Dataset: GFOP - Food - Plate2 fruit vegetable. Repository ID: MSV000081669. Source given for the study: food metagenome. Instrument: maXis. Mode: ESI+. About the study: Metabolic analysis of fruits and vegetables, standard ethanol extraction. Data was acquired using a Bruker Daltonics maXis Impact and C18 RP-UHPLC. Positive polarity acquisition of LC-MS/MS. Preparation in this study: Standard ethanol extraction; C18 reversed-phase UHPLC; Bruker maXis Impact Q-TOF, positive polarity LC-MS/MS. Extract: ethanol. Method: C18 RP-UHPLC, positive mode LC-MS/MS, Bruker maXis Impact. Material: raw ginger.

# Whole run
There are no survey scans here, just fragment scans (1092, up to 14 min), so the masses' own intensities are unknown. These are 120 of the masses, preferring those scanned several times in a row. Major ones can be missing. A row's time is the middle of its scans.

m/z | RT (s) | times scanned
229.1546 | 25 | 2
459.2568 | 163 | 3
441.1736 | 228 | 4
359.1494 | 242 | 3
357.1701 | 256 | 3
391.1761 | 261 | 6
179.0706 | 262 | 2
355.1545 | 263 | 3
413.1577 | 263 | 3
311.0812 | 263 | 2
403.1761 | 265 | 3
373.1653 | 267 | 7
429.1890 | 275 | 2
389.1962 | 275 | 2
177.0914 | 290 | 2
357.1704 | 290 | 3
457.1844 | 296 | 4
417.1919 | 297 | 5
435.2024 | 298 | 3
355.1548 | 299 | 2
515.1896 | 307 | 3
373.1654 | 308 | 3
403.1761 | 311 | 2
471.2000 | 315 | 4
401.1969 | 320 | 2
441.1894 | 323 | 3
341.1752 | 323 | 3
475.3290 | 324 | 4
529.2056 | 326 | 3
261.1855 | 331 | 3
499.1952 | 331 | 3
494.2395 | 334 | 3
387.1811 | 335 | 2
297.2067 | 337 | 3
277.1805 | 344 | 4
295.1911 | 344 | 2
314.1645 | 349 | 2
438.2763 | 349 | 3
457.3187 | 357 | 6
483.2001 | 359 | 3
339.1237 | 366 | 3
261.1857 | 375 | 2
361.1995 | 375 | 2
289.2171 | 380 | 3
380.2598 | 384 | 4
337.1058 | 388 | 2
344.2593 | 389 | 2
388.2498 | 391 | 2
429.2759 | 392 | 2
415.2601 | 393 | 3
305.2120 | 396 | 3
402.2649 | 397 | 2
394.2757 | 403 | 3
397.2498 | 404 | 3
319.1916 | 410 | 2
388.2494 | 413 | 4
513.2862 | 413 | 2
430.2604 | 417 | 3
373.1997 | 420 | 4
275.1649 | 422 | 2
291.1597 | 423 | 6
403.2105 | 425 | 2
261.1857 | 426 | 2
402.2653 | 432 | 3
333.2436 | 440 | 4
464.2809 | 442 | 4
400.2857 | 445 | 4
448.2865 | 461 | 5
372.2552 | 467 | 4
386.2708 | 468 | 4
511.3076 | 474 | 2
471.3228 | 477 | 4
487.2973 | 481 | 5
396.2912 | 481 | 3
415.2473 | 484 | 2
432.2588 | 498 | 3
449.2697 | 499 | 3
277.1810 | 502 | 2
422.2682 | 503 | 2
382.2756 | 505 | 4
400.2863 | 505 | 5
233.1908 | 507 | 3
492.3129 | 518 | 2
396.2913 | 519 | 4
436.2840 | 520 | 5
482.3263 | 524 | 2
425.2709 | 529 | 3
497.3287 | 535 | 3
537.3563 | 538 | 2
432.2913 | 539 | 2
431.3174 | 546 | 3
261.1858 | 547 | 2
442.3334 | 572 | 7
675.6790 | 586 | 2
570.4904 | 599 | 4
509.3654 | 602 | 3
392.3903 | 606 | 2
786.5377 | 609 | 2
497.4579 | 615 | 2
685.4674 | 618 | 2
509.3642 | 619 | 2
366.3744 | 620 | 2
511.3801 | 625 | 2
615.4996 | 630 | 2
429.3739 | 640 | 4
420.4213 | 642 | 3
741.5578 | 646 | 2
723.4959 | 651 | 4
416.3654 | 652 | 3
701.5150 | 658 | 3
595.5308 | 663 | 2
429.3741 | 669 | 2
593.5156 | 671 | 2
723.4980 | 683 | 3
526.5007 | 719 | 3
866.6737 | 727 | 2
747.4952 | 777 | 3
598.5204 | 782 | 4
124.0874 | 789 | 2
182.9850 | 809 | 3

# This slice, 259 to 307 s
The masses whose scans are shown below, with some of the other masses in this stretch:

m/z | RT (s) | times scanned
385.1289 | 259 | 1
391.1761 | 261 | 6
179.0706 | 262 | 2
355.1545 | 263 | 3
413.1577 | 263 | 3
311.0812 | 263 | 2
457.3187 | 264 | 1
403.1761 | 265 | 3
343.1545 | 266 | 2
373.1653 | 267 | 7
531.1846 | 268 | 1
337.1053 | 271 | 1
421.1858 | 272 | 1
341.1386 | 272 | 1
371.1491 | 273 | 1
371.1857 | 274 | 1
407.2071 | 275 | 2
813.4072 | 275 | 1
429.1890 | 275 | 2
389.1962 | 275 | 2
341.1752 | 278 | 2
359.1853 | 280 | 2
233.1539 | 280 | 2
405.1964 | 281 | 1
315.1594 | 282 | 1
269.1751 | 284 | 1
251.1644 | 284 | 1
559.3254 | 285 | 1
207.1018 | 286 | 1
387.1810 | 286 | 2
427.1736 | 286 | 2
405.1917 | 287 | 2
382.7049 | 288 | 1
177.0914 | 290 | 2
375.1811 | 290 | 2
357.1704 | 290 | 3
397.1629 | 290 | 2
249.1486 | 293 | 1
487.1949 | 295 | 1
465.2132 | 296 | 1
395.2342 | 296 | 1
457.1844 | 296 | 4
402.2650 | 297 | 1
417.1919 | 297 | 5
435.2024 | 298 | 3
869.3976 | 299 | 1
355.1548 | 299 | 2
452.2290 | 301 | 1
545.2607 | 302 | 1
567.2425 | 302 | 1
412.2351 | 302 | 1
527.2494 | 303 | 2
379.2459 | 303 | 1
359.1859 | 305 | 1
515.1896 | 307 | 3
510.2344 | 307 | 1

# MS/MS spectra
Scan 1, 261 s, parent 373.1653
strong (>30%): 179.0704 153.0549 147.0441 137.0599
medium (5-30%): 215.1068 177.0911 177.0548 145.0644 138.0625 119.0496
[M+H]+ of C21H24O6; a weak lead is Tetrahydrocurcumin, COc1cc(CCC(=O)CC(=O)CCc2ccc(O)c(OC)c2)ccc1O or something close to it. (p = 0.65). Likely class: Diarylheptanoids.
Peaks:
- m/z 119.0496 C8H7O+
- m/z 145.0644 C10H9O+
- m/z 147.0441 C9H7O2+
- m/z 153.0549 C8H9O3+
- m/z 177.0548 C10H9O3+ (C11H16O3 lost)
- m/z 177.0911 C11H13O2+ (C10H12O4 lost)
- m/z 179.0704 C10H11O3+ (C11H14O3 lost)
- m/z 215.1068 C14H15O2+ (C7H10O4 lost)

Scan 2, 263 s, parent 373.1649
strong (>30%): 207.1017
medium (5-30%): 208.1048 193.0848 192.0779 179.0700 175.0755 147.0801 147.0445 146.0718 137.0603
[M+H]+ of C21H24O6; a weak lead is Tetrahydrocurcumin, COc1cc(CCC(=O)CC(=O)CCc2ccc(O)c(OC)c2)ccc1O or something close to it. (p = 0.63). Likely class: Diarylheptanoids. A better scan would help confirm this.
Peaks:
- m/z 147.0445 C9H7O2+
- m/z 147.0801 C10H11O+
- m/z 175.0755 C11H11O2+ (C10H14O4 lost)
- m/z 179.0700 C10H11O3+ (C11H14O3 lost)
- m/z 207.1017 C12H15O3+ (C9H10O3 lost)

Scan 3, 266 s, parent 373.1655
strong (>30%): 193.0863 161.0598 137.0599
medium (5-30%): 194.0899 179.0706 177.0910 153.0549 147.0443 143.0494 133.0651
[M+H-H2O]+ of C21H26O7; best candidate, uncertain: COc1cc(CCC(=O)CC(O)CCc2cc(O)c(O)c(OC)c2)ccc1O. (p = 0.52). Likely class: Diarylheptanoids.
Structure candidates for C21H26O7 [M+H-H2O]+, most likely first:
- 52% COc1cc(CCC(=O)CC(O)CCc2cc(O)c(O)c(OC)c2)ccc1O
- 48% other
Peaks:
- m/z 133.0651 C9H9O+
- m/z 143.0494 C10H7O+
- m/z 147.0443 C9H7O2+
- m/z 153.0549 C8H9O3+
- m/z 161.0598 C10H9O2+
- m/z 177.0910 C11H13O2+ (C10H12O4 lost)
- m/z 179.0706 C10H11O3+ (C11H14O3 lost)
- m/z 193.0863 C11H13O3+ (C10H12O3 lost)

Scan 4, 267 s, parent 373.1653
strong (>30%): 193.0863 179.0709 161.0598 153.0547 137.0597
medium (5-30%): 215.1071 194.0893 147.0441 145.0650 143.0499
[M+H-H2O]+ of C21H26O7; best candidate, uncertain: COc1cc(CCC(=O)CC(O)CCc2cc(O)c(O)c(OC)c2)ccc1O. (p = 0.52). Likely class: Diarylheptanoids.
Structure candidates for C21H26O7 [M+H-H2O]+, most likely first:
- 52% COc1cc(CCC(=O)CC(O)CCc2cc(O)c(O)c(OC)c2)ccc1O
- 48% other
Peaks:
- m/z 143.0499 C10H7O+
- m/z 145.0650 C10H9O+
- m/z 147.0441 C9H7O2+
- m/z 153.0547 C8H9O3+
- m/z 161.0598 C10H9O2+
- m/z 179.0709 C10H11O3+ (C11H14O3 lost)
- m/z 193.0863 C11H13O3+ (C10H12O3 lost)
- m/z 215.1071 C14H15O2+ (C7H10O4 lost)

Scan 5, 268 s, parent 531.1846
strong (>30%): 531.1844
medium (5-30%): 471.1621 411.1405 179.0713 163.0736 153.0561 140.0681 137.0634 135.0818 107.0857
Neutral losses: C2H4O2 to 471.1621. Low-mass fragments fit 107.0857 C8H11+.

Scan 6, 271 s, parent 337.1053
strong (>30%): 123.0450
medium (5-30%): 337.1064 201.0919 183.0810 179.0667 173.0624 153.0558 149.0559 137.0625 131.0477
Best ion formula, uncertain: C18H18NaO5+. (p = 0.64).
Peaks:
- m/z 123.0450 C7H7O2+
- m/z 131.0477 C7H8NaO+
- m/z 153.0558 C8H9O3+ (C10H9NaO2 lost)
- m/z 183.0810 C13H11O+ (C5H7NaO4 lost)
- m/z 201.0919 C13H13O2+ (C5H5NaO3 lost)
- m/z 337.1064 C18H18NaO5+ (precursor)

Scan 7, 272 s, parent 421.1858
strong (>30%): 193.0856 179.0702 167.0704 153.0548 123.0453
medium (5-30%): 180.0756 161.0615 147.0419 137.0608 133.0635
Ion formula C22H29O8+; adduct and structure open. (p = 0.97).
Peaks:
- m/z 123.0453 C7H7O2+
- m/z 153.0548 C8H9O3+
- m/z 167.0704 C9H11O3+
- m/z 179.0702 C10H11O3+
- m/z 193.0856 C11H13O3+

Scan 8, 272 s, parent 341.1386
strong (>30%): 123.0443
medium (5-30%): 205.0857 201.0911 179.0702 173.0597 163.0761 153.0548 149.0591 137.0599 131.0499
Low-mass fragments fit 153.0548 C8H9O3+, 123.0443 C7H7O2+. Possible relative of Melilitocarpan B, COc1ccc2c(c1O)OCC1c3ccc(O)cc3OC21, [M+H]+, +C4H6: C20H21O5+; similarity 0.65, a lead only.

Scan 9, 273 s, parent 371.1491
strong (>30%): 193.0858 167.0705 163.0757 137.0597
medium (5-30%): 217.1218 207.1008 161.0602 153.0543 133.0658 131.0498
Ion formula C21H23O6+; adduct and structure open. (p = 0.97).
Peaks:
- m/z 131.0498 C9H7O+
- m/z 133.0658 C9H9O+
- m/z 153.0543 C8H9O3+
- m/z 161.0602 C10H9O2+
- m/z 163.0757 C10H11O2+
- m/z 167.0705 C9H11O3+
- m/z 193.0858 C11H13O3+ (C10H10O3 lost)

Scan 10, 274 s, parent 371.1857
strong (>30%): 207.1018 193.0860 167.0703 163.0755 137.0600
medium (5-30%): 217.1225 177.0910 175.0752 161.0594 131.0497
Ion formula C22H27O5+; adduct and structure open. Possibly formed in the source. (p = 1.00).
Peaks:
- m/z 131.0497 C9H7O+
- m/z 161.0594 C10H9O2+
- m/z 163.0755 C10H11O2+
- m/z 167.0703 C9H11O3+
- m/z 175.0752 C11H11O2+ (C11H16O3 lost)
- m/z 177.0910 C11H13O2+ (C11H14O3 lost)
- m/z 193.0860 C11H13O3+ (C11H14O2 lost)
- m/z 207.1018 C12H15O3+ (C10H12O2 lost)
- m/z 217.1225 C14H17O2+ (C8H10O3 lost)

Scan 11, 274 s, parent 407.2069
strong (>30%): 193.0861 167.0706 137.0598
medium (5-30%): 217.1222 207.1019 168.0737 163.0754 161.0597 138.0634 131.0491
[M+H]+ of C22H30O7; best candidate, uncertain: COc1cc(CCC(O)CC(O)CCc2cc(OC)c(O)c(OC)c2)ccc1O. (p = 0.66). Likely class: Diarylheptanoids.
Structure candidates for C22H30O7 [M+H]+, most likely first:
- 66% COc1cc(CCC(O)CC(O)CCc2cc(OC)c(O)c(OC)c2)ccc1O
- 34% other
Peaks:
- m/z 131.0491 C9H7O+
- m/z 161.0597 C10H9O2+
- m/z 163.0754 C10H11O2+
- m/z 167.0706 C9H11O3+
- m/z 193.0861 C11H13O3+
- m/z 207.1019 C12H15O3+
- m/z 217.1222 C14H17O2+ (C8H14O5 lost)

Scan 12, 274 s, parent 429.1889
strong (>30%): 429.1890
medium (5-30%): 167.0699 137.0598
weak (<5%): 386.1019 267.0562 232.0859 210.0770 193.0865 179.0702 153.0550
Appears at about the same time as scan 11, and the two masses fit one molecule, C22H30O7, as [M+H]+ there and [M+Na]+ here. So this ion is probably C22H30NaO7+.
Peaks:
- m/z 153.0550 C8H9O3+
- m/z 167.0699 C9H11O3+
- m/z 179.0702 C10H11O3+
- m/z 193.0865 C11H13O3+
- m/z 429.1890 C22H30NaO7+ (precursor)

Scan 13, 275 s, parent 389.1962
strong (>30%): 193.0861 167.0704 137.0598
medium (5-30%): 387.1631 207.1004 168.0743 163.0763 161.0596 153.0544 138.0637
Elutes with scan 11, and the two masses fit one molecule, C22H30O7, as [M+H]+ there and [M+H-H2O]+ here. That would make the ion C22H29O6+.
Peaks:
- m/z 153.0544 C8H9O3+
- m/z 161.0596 C10H9O2+
- m/z 163.0763 C10H11O2+
- m/z 167.0704 C9H11O3+
- m/z 193.0861 C11H13O3+ (C11H16O3 lost)

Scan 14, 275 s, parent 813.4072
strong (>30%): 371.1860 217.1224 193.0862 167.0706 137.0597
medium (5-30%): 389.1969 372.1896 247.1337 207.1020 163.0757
Appears at about the same time as scan 11, and together they fit one molecule, C22H30O7, as [M+H]+ there and [2M+H]+ here. [2M+H]+ of C22H30O7; best candidate, uncertain: COc1cc(CCC(O)CC(O)CCc2cc(OC)c(O)c(OC)c2)ccc1O. Another ion of the same compound would help confirm this. (p = 0.51).
Peaks:
- m/z 163.0757 C10H11O2+
- m/z 167.0706 C9H11O3+
- m/z 193.0862 C11H13O3+
- m/z 207.1020 C12H15O3+
- m/z 217.1224 C14H17O2+
- m/z 247.1337 C15H19O3+
- m/z 371.1860 C22H27O5+
- m/z 389.1969 C22H29O6+

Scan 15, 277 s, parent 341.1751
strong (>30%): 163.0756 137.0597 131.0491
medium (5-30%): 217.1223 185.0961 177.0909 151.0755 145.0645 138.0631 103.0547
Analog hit: Secoisolariciresinol | COc1cc(CC(CO)C(CO)Cc2ccc(O)c(OC)c2)ccc1O | [M+H-2H2O]+ | delta +14.0157 | +CH2. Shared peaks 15, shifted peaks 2. Ion formula C21H25O4+. The scaffold is a hypothesis.
Peaks:
- m/z 103.0547 C8H7+
- m/z 131.0491 C9H7O+
- m/z 145.0645 C10H9O+ (C11H16O3 lost)
- m/z 151.0755 C9H11O2+ (C12H14O2 lost)
- m/z 163.0756 C10H11O2+ (C11H14O2 lost)
- m/z 177.0909 C11H13O2+ (C10H12O2 lost)
- m/z 185.0961 C13H13O+ (C8H12O3 lost)
- m/z 217.1223 C14H17O2+ (C7H8O2 lost)

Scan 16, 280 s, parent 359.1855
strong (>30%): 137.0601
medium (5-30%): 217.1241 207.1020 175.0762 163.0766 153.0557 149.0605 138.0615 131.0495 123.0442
Low-mass fragments fit 153.0557 C8H9O3+, 123.0442 C7H7O2+.

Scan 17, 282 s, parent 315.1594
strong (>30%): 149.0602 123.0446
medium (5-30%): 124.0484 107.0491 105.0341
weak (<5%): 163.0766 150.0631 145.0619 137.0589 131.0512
Ion formula C19H23O4+; adduct and structure open. (p = 1.00).
Structure candidates, most likely first:
- 7% Oc1ccc(C=CCCC(O)CCc2ccc(O)c(O)c2)cc1 as [M+H]+
- 4% Rubranol, Oc1ccc(CCCCC(O)CCc2ccc(O)c(O)c2)cc1O as [M+H-H2O]+
- 89% other
Peaks:
- m/z 105.0341 C7H5O+
- m/z 107.0491 C7H7O+
- m/z 123.0446 C7H7O2+ (C12H16O2 lost)
- m/z 149.0602 C9H9O2+ (C10H14O2 lost)
- m/z 163.0766 C10H11O2+ (C9H12O2 lost)

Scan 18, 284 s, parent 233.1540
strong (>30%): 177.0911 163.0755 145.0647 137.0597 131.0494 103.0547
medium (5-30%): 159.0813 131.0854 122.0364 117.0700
Ion formula C15H21O2+; adduct and structure open. (p = 1.00).
Structure candidates for C15H22O3 [M+H-H2O]+, most likely first:
- 11% 4-[(Z)-3-hydroxyoct-1-enyl]-2-methoxyphenol, CCCCCC(O)C=Cc1ccc(O)c(OC)c1
- 89% other
Peaks:
- m/z 103.0547 C8H7+ (C7H14O2 lost)
- m/z 117.0700 C9H9+ (C6H12O2 lost)
- m/z 122.0364 C7H6O2+•
- m/z 131.0494 C9H7O+ (C6H14O lost)
- m/z 131.0854 C10H11+ (C5H10O2 lost)
- m/z 145.0647 C10H9O+ (C5H12O lost)
- m/z 159.0813 C11H11O+ (C4H10O lost)
- m/z 163.0755 C10H11O2+ (C5H10 lost)
- m/z 177.0911 C11H13O2+ (C4H8 lost)

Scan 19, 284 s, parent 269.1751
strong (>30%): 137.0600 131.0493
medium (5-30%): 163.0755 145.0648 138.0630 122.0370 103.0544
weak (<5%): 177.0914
[M+H]+ of C15H24O4; best candidate, uncertain: [4]-Gingerdiol, CCCC(O)CC(O)CCc1ccc(O)c(OC)c1. (p = 0.57). Likely class: Phenols.
Structure candidates for C15H24O4 [M+H]+, most likely first:
- 57% [4]-Gingerdiol, CCCC(O)CC(O)CCc1ccc(O)c(OC)c1
- 3% 4-(3-hydroxy-5-methoxyheptyl)-2-methoxyphenol, CCC(CC(O)CCc1ccc(O)c(OC)c1)OC
- 40% other
Peaks:
- m/z 103.0544 C8H7+
- m/z 131.0493 C9H7O+
- m/z 145.0648 C10H9O+

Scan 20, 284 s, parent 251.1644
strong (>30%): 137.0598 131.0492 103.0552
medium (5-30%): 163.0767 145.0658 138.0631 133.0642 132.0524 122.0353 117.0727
Appears at about the same time as scan 19, and the two masses fit one molecule, C15H24O4, as [M+H]+ there and [M+H-H2O]+ here. So this ion is probably C15H23O3+.
Peaks:
- m/z 103.0552 C8H7+ (C7H16O3 lost)
- m/z 131.0492 C9H7O+
- m/z 133.0642 C9H9O+ (C6H14O2 lost)
- m/z 163.0767 C10H11O2+ (C5H12O lost)

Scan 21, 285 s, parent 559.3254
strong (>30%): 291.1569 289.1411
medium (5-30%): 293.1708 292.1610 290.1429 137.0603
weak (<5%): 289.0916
Comes out with scan 19, and together they fit one molecule, C15H24O4, as [M+H]+ there and [2M+Na]+ here. So this ion is probably C30H48NaO8+.
Peaks:
- m/z 289.0916 C12H17O8+
- m/z 289.1411 C15H22NaO4+
- m/z 291.1569 C15H24NaO4+

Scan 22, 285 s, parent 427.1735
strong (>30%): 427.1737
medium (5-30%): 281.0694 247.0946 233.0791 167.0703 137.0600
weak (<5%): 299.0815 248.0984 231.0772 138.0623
Ion C22H28NaO7+, likely [M+Na]+ of C22H28O7; structure open. (p = 0.92).
Peaks:
- m/z 167.0703 C9H11O3+
- m/z 233.0791 C11H14NaO4+ (C11H14O3 lost)
- m/z 247.0946 C12H16NaO4+ (C10H12O3 lost)
- m/z 427.1737 C22H28NaO7+ (precursor)

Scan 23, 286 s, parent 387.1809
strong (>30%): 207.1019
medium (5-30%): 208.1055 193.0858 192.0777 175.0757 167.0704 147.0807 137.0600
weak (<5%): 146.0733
Ion formula C22H27O6+; adduct and structure open. (p = 1.00).
Peaks:
- m/z 147.0807 C10H11O+
- m/z 167.0704 C9H11O3+
- m/z 175.0757 C11H11O2+
- m/z 193.0858 C11H13O3+ (C11H14O3 lost)
- m/z 207.1019 C12H15O3+ (C10H12O3 lost)

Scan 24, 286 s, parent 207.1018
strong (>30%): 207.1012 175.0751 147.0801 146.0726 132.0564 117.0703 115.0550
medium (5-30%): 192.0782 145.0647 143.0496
Ion formula C12H15O3+; adduct and structure open. (p = 0.99).
Peaks:
- m/z 115.0550 C9H7+ (C3H8O3 lost)
- m/z 117.0703 C9H9+ (C3H6O3 lost)
- m/z 132.0564 C9H8O+•
- m/z 143.0496 C10H7O+
- m/z 145.0647 C10H9O+ (C2H6O2 lost)
- m/z 146.0726 C10H10O+•
- m/z 147.0801 C10H11O+ (C2H4O2 lost)
- m/z 175.0751 C11H11O2+ (CH4O lost)
- m/z 192.0782 C11H12O3+•
- m/z 207.1012 C12H15O3+ (precursor)

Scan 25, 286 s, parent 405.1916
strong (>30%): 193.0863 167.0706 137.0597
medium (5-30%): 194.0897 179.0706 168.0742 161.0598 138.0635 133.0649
Appears at about the same time as scan 22, and the two masses fit one molecule, C22H28O7, as [M+Na]+ there and [M+H]+ here. So this ion is probably C22H29O7+.
Structure candidates for C22H28O7 [M+H]+, most likely first:
- 47% COc1cc(CCC(=O)CC(O)CCc2cc(OC)c(O)c(OC)c2)ccc1O
- 53% other
Peaks:
- m/z 133.0649 C9H9O+
- m/z 161.0598 C10H9O2+
- m/z 167.0706 C9H11O3+
- m/z 179.0706 C10H11O3+
- m/z 193.0863 C11H13O3+

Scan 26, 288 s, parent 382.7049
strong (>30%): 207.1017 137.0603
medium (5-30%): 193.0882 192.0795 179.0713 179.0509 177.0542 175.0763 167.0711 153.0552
Low-mass fragments fit 167.0711 C9H11O3+, 153.0552 C8H9O3+.

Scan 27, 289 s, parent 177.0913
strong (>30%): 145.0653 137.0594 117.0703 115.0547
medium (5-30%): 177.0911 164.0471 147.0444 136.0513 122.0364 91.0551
Ion formula C11H13O2+; adduct and structure open. (p = 1.00).
Peaks:
- m/z 91.0551 C7H7+ (C4H6O2 lost)
- m/z 115.0547 C9H7+ (C2H6O2 lost)
- m/z 117.0703 C9H9+ (C2H4O2 lost)
- m/z 122.0364 C7H6O2+•
- m/z 136.0513 C8H8O2+•
- m/z 145.0653 C10H9O+ (CH4O lost)
- m/z 147.0444 C9H7O2+ (C2H6 lost)
- m/z 177.0911 C11H13O2+ (precursor)

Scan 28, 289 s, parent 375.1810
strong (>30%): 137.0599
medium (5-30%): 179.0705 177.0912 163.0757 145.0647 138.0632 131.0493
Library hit: Hexahydrocurcumin; C21H26O6; [M+H]+; c1(O)ccc(CCC(=O)CC(O)CCc2ccc(O)c(OC)c2)cc1OC. Compound class: Phenylpropanoids and polyketides > Diarylheptanoids.
Peaks:
- m/z 131.0493 C9H7O+
- m/z 145.0647 C10H9O+
- m/z 163.0757 C10H11O2+
- m/z 177.0912 C11H13O2+ (C10H14O4 lost)
- m/z 179.0705 C10H11O3+ (C11H16O3 lost)

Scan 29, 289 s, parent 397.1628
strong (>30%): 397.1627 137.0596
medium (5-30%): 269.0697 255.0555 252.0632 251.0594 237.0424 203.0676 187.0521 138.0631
Appears at about the same time as scan 28, and together they fit one molecule, C21H26O6, as [M+H]+ there and [M+Na]+ here. [M+Na]+ of C21H26O6, probably Hexahydrocurcumin, COc1cc(CCC(=O)CC(O)CCc2ccc(O)c(OC)c2)ccc1O. (p = 0.85). Likely class: Diarylheptanoids.
Structure candidates for C21H26O6 [M+Na]+, most likely first:
- 85% Hexahydrocurcumin, COc1cc(CCC(=O)CC(O)CCc2ccc(O)c(OC)c2)ccc1O
- 15% other
Peaks:
- m/z 203.0676 C10H12NaO3+ (C11H14O3 lost)
- m/z 397.1627 C21H26NaO6+ (precursor)

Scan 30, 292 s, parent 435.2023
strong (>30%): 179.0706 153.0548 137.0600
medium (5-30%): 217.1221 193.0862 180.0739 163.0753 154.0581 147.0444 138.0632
Ion C23H31O8+, likely [M+H]+ of C23H30O8; structure open. (p = 0.99). Likely class: Diarylheptanoids.
Peaks:
- m/z 147.0444 C9H7O2+
- m/z 153.0548 C8H9O3+
- m/z 163.0753 C10H11O2+
- m/z 179.0706 C10H11O3+
- m/z 193.0862 C11H13O3+
- m/z 217.1221 C14H17O2+

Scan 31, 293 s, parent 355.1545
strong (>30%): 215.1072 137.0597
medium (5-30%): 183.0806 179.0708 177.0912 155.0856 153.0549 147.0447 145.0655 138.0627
Ion formula C21H23O5+; adduct and structure open. (p = 0.99).
Peaks:
- m/z 145.0655 C10H9O+
- m/z 147.0447 C9H7O2+
- m/z 153.0549 C8H9O3+
- m/z 155.0856 C12H11+
- m/z 177.0912 C11H13O2+ (C10H10O3 lost)
- m/z 179.0708 C10H11O3+ (C11H12O2 lost)
- m/z 183.0806 C13H11O+ (C8H12O4 lost)
- m/z 215.1072 C14H15O2+ (C7H8O3 lost)

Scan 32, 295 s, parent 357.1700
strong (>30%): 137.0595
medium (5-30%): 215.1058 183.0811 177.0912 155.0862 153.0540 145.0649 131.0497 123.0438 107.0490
Appears at about the same time as scan 28, and the two masses fit one molecule, C21H26O6, as [M+H]+ there and [M+H-H2O]+ here. That would make the ion C21H25O5+.
Peaks:
- m/z 107.0490 C7H7O+
- m/z 123.0438 C7H7O2+
- m/z 131.0497 C9H7O+
- m/z 145.0649 C10H9O+
- m/z 155.0862 C12H11+
- m/z 177.0912 C11H13O2+ (C10H12O3 lost)
- m/z 183.0811 C13H11O+ (C8H14O4 lost)

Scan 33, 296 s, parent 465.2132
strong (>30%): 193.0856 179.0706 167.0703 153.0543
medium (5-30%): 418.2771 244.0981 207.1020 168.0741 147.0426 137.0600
Best ion formula, uncertain: C24H33O9+. Another ion of the same compound would help confirm this. (p = 0.80).
Peaks:
- m/z 153.0543 C8H9O3+
- m/z 167.0703 C9H11O3+
- m/z 179.0706 C10H11O3+
- m/z 193.0856 C11H13O3+
- m/z 207.1020 C12H15O3+

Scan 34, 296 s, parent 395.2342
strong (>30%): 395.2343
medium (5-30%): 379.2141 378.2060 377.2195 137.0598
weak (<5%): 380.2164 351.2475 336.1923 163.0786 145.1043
Ion formula C24H31N2O3+; adduct and structure open. (p = 0.93).
Peaks:
- m/z 378.2060 C24H28NO3+ (NH3 lost)
- m/z 379.2141 C24H29NO3+•
- m/z 395.2343 C24H31N2O3+ (precursor)

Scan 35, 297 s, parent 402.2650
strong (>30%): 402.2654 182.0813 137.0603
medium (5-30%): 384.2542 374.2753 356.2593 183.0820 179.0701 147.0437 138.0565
Ion C24H36NO4+, likely [M+H]+ of C24H35NO4; structure open. (p = 0.90).
Peaks:
- m/z 147.0437 C9H7O2+
- m/z 179.0701 C10H11O3+
- m/z 182.0813 C9H12NO3+
- m/z 356.2593 C23H34NO2+ (CH2O2 lost)
- m/z 384.2542 C24H34NO3+ (H2O lost)
- m/z 402.2654 C24H36NO4+ (precursor)

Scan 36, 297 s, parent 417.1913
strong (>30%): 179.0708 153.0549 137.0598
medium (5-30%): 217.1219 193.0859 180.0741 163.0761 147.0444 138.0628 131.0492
Ion formula C23H29O7+; adduct and structure open. (p = 1.00). Likely class: Diarylheptanoids.
Peaks:
- m/z 131.0492 C9H7O+
- m/z 147.0444 C9H7O2+
- m/z 153.0549 C8H9O3+
- m/z 163.0761 C10H11O2+
- m/z 179.0708 C10H11O3+
- m/z 193.0859 C11H13O3+

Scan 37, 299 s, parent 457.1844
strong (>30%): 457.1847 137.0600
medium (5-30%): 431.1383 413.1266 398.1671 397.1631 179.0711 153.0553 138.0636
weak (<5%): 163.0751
Appears at about the same time as scan 30, and the two masses fit one molecule, C23H30O8, as [M+H]+ there and [M+Na]+ here. So this ion is probably C23H30NaO8+.
Peaks:
- m/z 153.0553 C8H9O3+
- m/z 163.0751 C10H11O2+
- m/z 179.0711 C10H11O3+
- m/z 397.1631 C21H26NaO6+ (C2H4O2 lost)
- m/z 457.1847 C23H30NaO8+ (precursor)

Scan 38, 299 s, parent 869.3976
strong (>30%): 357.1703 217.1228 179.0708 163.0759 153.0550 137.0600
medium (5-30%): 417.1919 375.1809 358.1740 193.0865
Comes out with scan 30, and the two masses fit one molecule, C23H30O8, as [M+H]+ there and [2M+H]+ here. So this ion is probably C46H61O16+.
Peaks:
- m/z 153.0550 C8H9O3+
- m/z 163.0759 C10H11O2+
- m/z 179.0708 C10H11O3+
- m/z 193.0865 C11H13O3+
- m/z 217.1228 C14H17O2+
- m/z 357.1703 C21H25O5+
- m/z 375.1809 C21H27O6+
- m/z 417.1919 C23H29O7+

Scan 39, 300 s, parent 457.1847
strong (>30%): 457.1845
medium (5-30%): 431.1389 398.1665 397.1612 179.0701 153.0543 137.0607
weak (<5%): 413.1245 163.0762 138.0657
Elutes with scan 30, and the two masses fit one molecule, C23H30O8, as [M+H]+ there and [M+Na]+ here. The ion is then C23H30NaO8+.

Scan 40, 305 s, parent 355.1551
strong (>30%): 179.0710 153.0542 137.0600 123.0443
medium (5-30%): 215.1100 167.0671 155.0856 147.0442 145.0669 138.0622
Ion C21H23O5+, likely [M+H]+ of C21H22O5; structure open. (p = 0.72).
Peaks:
- m/z 123.0443 C7H7O2+
- m/z 147.0442 C9H7O2+
- m/z 153.0542 C8H9O3+
- m/z 155.0856 C12H11+
- m/z 179.0710 C10H11O3+ (C11H12O2 lost)

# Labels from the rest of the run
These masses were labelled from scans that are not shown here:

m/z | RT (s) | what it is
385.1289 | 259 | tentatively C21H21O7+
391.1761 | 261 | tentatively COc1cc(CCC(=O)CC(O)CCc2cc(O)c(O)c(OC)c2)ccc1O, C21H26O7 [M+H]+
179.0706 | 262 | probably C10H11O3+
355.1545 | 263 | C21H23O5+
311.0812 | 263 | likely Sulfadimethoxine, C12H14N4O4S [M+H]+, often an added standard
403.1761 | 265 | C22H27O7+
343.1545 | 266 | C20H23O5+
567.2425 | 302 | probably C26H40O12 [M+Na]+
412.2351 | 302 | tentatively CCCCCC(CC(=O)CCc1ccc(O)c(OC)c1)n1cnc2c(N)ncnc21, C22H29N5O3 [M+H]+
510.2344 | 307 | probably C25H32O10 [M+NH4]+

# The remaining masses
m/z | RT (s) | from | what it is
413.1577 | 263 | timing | probably [M+Na]+ of the molecule that gives 391.1761 (C21H26O7)
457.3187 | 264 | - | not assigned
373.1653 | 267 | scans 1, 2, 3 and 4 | tentatively Tetrahydrocurcumin or an isomer, C21H24O6 [M+H]+
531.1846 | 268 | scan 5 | not assigned
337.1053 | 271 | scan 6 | tentatively C18H18NaO5+
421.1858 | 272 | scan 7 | C22H29O8+
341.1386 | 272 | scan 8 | not assigned
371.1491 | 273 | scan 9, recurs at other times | C21H23O6+ (perhaps background, or a peak's tail)
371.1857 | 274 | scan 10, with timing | probably [M+H-2H2O]+ of the molecule that gives 407.2071 (C22H30O7)
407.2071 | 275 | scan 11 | tentatively COc1cc(CCC(O)CC(O)CCc2cc(OC)c(O)c(OC)c2)ccc1O, C22H30O7 [M+H]+
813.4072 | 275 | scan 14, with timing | probably [2M+H]+ of the molecule that gives 407.2071 (C22H30O7)
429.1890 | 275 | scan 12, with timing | probably [M+Na]+ of the molecule that gives 407.2071 (C22H30O7)
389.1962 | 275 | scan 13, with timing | probably [M+H-H2O]+ of the molecule that gives 407.2071 (C22H30O7)
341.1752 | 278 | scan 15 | C21H25O4+
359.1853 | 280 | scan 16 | not assigned
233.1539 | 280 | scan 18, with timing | probably [M+H-2H2O]+ of the molecule that gives 269.1751 (tentatively [4]-Gingerdiol)
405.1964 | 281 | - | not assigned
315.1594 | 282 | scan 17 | C19H23O4+
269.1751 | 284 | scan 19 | tentatively [4]-Gingerdiol, C15H24O4 [M+H]+
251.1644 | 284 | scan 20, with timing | probably [M+H-H2O]+ of the molecule that gives 269.1751 (tentatively [4]-Gingerdiol)
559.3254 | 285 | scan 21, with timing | probably [2M+Na]+ of the molecule that gives 269.1751 (tentatively [4]-Gingerdiol)
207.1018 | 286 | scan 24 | C12H15O3+
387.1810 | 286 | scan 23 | C22H27O6+
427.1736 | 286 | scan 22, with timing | probably [M+Na]+ of the molecule that gives 405.1917 (C22H28O7)
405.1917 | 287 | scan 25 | probably C22H28O7 [M+H]+
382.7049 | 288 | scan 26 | not assigned
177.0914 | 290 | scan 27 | C11H13O2+
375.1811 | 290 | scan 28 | putatively Hexahydrocurcumin, C21H26O6 [M+H]+
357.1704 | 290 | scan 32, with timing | probably [M+H-H2O]+ of the molecule that gives 375.1811 (putatively Hexahydrocurcumin)
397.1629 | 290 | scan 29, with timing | probably [M+Na]+ of the molecule that gives 375.1811 (putatively Hexahydrocurcumin)
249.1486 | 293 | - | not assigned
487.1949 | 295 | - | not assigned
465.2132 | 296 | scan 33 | tentatively C24H33O9+
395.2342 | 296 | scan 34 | C24H31N2O3+
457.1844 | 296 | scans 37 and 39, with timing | probably [M+Na]+ of the molecule that gives 435.2024 (C23H30O8)
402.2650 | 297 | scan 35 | probably C24H35NO4 [M+H]+
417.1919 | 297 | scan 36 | C23H29O7+
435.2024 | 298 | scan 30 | probably C23H30O8 [M+H]+
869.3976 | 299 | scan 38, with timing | probably [2M+H]+ of the molecule that gives 435.2024 (C23H30O8)
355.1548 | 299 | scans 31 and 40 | probably C21H22O5 [M+H]+
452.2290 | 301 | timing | probably [M+NH4]+ of the molecule that gives 435.2024 (C23H30O8)
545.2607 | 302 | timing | probably [M+H]+ of the molecule that gives 567.2425 (C26H40O12)
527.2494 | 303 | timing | probably [M+H-H2O]+ of the molecule that gives 567.2425 (C26H40O12)
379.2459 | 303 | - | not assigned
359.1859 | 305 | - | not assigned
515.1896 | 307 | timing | probably [M+Na]+ of the molecule that gives 510.2344 (C25H32O10)

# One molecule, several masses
- At 261 s, 2 masses probably come from one molecule, tentatively COc1cc(CCC(=O)CC(O)CCc2cc(O)c(O)c(OC)c2)ccc1O (C21H26O7): 391.1761 [M+H]+ and 413.1577 [M+Na]+.
- At 275 s, 5 masses probably come from one molecule, tentatively COc1cc(CCC(O)CC(O)CCc2cc(OC)c(O)c(OC)c2)ccc1O (C22H30O7): 407.2071 [M+H]+, 429.1890 [M+Na]+, 389.1962 [M+H-H2O]+, 371.1857 [M+H-2H2O]+ and 813.4072 [2M+H]+.
- At 284 s, 4 masses probably come from one molecule, tentatively [4]-Gingerdiol (C15H24O4): 269.1751 [M+H]+, 251.1644 [M+H-H2O]+, 233.1539 [M+H-2H2O]+ and 559.3254 [2M+Na]+.
- At 287 s, 2 masses probably come from one molecule, C22H28O7: 405.1917 [M+H]+ and 427.1736 [M+Na]+.
- At 290 s, 3 masses probably come from one molecule, putatively Hexahydrocurcumin (C21H26O6): 375.1811 [M+H]+, 397.1629 [M+Na]+ and 357.1704 [M+H-H2O]+.
- At 298 s, 4 masses probably come from one molecule, C23H30O8: 435.2024 [M+H]+, 457.1844 [M+Na]+, 452.2290 [M+NH4]+ and 869.3976 [2M+H]+.
- At 302 s, 3 masses probably come from one molecule, C26H40O12: 567.2425 [M+Na]+, 545.2607 [M+H]+ and 527.2494 [M+H-H2O]+.
- At 307 s, 2 masses probably come from one molecule, C25H32O10: 510.2344 [M+NH4]+ and 515.1896 [M+Na]+.